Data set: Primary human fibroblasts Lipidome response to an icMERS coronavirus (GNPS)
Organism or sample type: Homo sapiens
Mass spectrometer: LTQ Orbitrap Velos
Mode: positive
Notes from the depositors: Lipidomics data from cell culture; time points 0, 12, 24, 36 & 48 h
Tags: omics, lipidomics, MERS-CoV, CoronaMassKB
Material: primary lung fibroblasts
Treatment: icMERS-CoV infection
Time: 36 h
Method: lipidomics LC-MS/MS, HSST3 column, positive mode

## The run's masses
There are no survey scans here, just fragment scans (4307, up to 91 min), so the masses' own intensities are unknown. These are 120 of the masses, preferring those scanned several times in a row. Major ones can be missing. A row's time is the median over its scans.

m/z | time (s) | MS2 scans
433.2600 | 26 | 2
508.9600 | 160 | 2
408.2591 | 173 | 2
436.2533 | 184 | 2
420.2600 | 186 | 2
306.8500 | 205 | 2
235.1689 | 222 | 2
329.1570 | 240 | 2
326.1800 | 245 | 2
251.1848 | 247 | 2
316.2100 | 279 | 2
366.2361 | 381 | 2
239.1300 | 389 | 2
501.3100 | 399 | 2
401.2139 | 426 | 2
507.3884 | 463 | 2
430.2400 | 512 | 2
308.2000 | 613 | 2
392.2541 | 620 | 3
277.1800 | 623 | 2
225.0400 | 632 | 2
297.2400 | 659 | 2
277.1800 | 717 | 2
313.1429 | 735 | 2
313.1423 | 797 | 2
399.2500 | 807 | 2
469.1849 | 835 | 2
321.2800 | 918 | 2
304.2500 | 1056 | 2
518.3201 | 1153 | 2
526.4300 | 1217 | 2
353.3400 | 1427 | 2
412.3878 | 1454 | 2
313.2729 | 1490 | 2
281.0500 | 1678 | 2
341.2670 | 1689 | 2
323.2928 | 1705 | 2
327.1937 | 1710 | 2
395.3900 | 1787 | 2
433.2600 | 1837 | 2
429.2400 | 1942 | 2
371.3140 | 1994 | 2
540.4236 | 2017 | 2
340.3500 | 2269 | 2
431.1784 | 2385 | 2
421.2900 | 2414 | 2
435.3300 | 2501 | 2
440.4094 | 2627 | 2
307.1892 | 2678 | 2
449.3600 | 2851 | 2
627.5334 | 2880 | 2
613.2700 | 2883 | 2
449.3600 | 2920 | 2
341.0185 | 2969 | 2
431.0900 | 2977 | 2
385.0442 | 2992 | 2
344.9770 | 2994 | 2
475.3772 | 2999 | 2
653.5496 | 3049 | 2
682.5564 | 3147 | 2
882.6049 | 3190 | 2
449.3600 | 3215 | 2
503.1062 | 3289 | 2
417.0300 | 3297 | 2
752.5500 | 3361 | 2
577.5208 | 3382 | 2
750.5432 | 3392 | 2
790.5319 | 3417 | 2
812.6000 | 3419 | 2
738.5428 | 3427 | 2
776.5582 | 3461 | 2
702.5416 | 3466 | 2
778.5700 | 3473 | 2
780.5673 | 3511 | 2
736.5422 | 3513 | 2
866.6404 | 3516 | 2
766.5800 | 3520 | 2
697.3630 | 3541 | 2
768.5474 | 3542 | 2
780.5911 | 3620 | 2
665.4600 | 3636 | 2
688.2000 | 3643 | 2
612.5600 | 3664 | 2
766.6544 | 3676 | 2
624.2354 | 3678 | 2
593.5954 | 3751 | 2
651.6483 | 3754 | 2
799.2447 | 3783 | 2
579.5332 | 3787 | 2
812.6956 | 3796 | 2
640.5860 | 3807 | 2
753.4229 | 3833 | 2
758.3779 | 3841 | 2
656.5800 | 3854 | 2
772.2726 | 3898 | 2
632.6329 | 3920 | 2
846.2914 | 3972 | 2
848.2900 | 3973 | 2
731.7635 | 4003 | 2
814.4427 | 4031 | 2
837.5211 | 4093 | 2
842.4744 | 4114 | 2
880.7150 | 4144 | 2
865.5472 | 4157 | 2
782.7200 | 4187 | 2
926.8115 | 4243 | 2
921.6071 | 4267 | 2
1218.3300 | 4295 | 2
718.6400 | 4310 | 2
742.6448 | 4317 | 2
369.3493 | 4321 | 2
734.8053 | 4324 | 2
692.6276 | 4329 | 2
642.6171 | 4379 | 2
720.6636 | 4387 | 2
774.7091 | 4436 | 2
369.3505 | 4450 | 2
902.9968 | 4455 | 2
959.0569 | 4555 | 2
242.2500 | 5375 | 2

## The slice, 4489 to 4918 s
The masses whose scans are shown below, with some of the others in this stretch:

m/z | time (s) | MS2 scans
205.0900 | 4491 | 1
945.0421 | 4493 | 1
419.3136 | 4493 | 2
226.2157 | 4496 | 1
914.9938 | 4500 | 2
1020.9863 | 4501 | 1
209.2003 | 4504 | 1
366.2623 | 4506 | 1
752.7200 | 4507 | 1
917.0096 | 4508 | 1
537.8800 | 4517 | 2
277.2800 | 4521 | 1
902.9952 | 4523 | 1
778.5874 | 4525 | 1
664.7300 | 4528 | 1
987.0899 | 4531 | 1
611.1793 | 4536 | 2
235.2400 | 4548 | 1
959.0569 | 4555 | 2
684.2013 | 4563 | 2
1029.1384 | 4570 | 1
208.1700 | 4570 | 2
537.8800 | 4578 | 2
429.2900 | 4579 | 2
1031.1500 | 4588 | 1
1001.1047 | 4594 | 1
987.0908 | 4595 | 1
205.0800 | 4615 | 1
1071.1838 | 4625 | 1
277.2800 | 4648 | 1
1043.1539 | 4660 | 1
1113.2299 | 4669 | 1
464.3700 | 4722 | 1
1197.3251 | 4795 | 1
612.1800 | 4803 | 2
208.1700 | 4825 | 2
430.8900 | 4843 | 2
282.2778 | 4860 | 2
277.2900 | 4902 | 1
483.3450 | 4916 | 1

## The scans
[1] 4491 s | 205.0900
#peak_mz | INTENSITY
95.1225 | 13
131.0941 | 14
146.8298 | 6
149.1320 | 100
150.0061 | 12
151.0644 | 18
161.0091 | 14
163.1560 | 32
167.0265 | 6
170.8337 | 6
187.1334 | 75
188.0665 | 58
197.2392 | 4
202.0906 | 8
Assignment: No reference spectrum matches. Formula: undetermined.

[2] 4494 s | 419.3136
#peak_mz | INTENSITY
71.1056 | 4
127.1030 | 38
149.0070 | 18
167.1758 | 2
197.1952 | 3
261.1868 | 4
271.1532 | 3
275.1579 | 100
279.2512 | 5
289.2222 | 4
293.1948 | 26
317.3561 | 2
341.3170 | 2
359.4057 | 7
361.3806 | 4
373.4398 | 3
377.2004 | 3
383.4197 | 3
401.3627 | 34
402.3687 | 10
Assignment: Tentative composition C26H43O4+. This scan alone may not settle the call. Much of the strong signal is not assigned to this ion.

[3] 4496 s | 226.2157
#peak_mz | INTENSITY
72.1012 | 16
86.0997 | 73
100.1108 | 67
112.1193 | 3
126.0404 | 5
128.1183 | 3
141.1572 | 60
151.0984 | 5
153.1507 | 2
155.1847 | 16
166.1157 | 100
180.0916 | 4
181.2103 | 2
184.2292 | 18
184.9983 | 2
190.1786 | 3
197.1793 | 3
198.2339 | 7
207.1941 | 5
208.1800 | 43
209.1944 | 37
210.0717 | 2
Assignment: Tentative composition C14H28NO+. Much of the strong signal is not assigned to this ion.

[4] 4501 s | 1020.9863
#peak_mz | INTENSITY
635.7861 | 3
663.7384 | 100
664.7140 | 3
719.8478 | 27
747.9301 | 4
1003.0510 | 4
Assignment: Tentative composition C65H130NO6+.
Peaks:
663.7384 C46H95O+

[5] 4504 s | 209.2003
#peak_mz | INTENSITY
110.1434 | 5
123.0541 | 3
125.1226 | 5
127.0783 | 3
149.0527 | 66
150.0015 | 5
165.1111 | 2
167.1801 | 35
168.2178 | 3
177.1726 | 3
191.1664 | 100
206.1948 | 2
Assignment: Likely formula C13H24N2 ([M+H]+, ion C13H25N2+). This scan alone may not settle the call. Estimated probability 0.76.
Peaks:
167.1801 C12H23+ loss of CH2N2

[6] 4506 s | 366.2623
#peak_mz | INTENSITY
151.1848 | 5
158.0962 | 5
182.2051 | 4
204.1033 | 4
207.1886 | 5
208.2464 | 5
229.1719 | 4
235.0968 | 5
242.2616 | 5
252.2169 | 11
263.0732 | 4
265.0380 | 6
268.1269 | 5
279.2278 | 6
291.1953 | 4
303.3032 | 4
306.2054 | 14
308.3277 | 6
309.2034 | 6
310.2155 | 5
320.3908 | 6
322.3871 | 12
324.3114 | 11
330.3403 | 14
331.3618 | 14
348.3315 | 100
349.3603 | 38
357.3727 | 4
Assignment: Tentative composition C21H36NO4+. Much of the strong signal is not assigned to this ion.

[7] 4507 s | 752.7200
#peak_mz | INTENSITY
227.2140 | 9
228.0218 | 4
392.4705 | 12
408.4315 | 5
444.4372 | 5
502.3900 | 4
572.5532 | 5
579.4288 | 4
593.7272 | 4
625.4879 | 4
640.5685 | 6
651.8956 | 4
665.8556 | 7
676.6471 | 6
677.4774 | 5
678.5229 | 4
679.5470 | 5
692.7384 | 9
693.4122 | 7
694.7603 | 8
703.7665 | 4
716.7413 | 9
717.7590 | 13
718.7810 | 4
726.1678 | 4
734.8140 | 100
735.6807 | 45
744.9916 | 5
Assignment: Tentative composition C51H94NO2+. This scan alone may not settle the call.

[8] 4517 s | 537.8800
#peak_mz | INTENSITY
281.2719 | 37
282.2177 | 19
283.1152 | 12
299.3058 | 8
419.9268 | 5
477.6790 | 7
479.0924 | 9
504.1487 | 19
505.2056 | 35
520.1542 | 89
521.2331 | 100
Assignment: Reads as inorganic or metal-containing ion. This scan alone may not settle the call. Estimated probability 0.78.

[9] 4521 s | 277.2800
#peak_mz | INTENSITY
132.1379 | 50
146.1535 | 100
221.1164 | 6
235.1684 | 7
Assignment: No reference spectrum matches. Formula: undetermined.

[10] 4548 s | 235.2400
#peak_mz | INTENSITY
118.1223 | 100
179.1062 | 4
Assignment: Composition C12H31N2O2+; not identified further. Estimated probability 0.97.
Peaks:
118.1223 C6H16NO+

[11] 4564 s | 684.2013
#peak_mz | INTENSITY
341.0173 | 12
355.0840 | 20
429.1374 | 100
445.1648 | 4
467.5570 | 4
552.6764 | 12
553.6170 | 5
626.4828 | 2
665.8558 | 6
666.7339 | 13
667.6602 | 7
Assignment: Reads as siloxane background ion. This scan alone may not settle the call. Estimated probability 0.93.

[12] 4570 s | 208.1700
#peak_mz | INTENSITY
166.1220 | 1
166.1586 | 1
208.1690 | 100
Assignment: Composition C13H22NO+; not identified further. Estimated probability 0.93.
Peaks:
208.1690 C13H22NO+ precursor
166.1586 C11H20N+ loss of C2H2O
166.1220 C10H16NO+ loss of C3H6

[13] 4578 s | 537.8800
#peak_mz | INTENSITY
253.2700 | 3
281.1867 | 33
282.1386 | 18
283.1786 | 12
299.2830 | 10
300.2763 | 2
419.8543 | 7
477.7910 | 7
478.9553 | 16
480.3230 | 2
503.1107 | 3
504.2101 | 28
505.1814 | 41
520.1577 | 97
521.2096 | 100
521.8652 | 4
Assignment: Reads as inorganic or metal-containing ion. This scan alone may not settle the call. Estimated probability 0.78.

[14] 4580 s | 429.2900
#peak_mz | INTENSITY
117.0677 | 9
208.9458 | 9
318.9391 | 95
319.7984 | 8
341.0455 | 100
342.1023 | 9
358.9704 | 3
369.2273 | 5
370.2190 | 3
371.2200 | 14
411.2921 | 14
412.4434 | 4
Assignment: Reads as siloxane background ion. This scan alone may not settle the call. Estimated probability 0.93.

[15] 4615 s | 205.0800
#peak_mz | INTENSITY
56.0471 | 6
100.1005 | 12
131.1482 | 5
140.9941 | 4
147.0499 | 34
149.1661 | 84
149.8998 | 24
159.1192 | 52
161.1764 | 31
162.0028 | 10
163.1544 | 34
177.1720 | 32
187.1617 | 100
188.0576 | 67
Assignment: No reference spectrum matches. Formula: undetermined.

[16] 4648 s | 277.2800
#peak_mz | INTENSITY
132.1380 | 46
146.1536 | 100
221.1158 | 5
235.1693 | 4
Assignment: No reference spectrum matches. Formula: undetermined.

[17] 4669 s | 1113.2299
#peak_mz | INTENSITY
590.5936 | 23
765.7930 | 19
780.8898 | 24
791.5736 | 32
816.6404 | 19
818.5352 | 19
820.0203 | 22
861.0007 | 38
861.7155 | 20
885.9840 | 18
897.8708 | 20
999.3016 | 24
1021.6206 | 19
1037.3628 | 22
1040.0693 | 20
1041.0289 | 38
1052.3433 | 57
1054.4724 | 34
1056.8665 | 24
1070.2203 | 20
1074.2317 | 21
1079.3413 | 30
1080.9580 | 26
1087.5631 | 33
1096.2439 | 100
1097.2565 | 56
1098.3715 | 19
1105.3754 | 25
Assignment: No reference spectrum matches. Formula: undetermined. Precursor loses HNCO to 1070.2203.

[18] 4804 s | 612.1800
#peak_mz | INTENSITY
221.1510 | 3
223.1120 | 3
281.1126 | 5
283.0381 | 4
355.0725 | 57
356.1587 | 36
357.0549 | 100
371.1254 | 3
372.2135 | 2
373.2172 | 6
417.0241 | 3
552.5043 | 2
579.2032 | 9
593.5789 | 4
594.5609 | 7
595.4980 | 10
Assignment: Reads as siloxane background ion. This scan alone may not settle the call. Estimated probability 0.91.

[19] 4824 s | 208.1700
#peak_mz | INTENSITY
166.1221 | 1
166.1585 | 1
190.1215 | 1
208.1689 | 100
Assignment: Tentative composition C13H22NO+. Estimated probability 0.68.
Peaks:
208.1689 C13H22NO+ precursor
166.1585 C11H20N+ loss of C2H2O
166.1221 C10H16NO+ loss of C3H6

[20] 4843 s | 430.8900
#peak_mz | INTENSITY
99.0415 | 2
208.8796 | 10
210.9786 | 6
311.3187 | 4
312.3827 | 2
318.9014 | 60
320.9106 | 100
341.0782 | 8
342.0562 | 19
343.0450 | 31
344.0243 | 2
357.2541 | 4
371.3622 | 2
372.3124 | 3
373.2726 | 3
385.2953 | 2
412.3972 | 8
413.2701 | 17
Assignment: Reads as inorganic or metal-containing ion. This scan alone may not settle the call. Estimated probability 0.78.

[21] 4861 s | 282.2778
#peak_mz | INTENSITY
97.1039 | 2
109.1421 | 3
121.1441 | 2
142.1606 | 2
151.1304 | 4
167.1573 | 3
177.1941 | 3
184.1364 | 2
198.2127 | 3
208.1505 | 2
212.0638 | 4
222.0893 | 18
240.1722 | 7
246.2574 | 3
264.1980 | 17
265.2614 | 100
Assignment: Tentative composition C18H36NO+. Much of the strong signal is not assigned to this ion.

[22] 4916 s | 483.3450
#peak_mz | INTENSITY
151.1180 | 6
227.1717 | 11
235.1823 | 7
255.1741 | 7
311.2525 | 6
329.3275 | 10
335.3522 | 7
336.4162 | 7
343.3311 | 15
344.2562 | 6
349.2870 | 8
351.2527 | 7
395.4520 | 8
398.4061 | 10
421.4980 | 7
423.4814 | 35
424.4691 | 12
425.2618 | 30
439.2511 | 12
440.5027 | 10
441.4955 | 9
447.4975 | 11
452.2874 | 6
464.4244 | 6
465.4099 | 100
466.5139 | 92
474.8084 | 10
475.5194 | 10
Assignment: Tentative composition C29H48NaO4+. This ion alone may not settle the call.

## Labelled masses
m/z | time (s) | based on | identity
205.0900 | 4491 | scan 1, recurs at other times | unknown (perhaps background, or a peak's tail)
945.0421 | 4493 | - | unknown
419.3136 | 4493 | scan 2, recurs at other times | tentatively C26H43O4+ (the spectrum may be mixed) (perhaps background, or a peak's tail)
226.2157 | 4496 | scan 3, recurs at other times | tentatively C14H28NO+ (the spectrum may be mixed) (perhaps background, or a peak's tail)
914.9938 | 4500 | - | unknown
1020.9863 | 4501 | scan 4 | tentatively C65H130NO6+
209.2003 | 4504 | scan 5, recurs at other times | probably C13H24N2 [M+H]+ (perhaps background, or a peak's tail)
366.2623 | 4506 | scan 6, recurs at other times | tentatively C21H36NO4+ (the spectrum may be mixed) (perhaps background, or a peak's tail)
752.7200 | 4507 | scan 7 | tentatively C51H94NO2+
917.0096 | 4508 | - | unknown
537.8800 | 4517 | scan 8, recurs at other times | probably an inorganic or metal-containing ion (perhaps background, or a peak's tail)
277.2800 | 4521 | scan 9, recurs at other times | unknown (perhaps background, or a peak's tail)
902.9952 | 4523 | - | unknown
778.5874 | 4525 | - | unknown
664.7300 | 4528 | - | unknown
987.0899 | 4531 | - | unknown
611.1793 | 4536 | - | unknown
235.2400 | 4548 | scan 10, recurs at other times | C12H31N2O2+ (perhaps background, or a peak's tail)
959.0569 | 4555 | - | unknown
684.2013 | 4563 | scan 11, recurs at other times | probably a siloxane background ion (perhaps background, or a peak's tail)
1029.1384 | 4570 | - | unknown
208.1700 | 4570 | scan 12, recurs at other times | C13H22NO+ (perhaps background, or a peak's tail)
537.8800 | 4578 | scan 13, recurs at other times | probably an inorganic or metal-containing ion (perhaps background, or a peak's tail)
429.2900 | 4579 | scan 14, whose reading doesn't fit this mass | unknown
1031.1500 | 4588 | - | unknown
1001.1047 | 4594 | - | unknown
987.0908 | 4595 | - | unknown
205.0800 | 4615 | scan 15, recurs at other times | unknown (perhaps background, or a peak's tail)
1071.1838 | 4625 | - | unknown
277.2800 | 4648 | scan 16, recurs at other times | unknown (perhaps background, or a peak's tail)
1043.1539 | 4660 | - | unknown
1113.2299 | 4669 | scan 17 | unknown
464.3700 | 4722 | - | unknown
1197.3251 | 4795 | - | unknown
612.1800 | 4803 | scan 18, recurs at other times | probably a siloxane background ion (perhaps background, or a peak's tail)
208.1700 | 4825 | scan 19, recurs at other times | tentatively C13H22NO+ (perhaps background, or a peak's tail)
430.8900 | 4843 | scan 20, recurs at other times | probably an inorganic or metal-containing ion (perhaps background, or a peak's tail)
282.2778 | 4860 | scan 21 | tentatively C18H36NO+ (the spectrum may be mixed)
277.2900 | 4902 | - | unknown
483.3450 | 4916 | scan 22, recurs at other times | tentatively C29H48NaO4+ (perhaps background, or a peak's tail)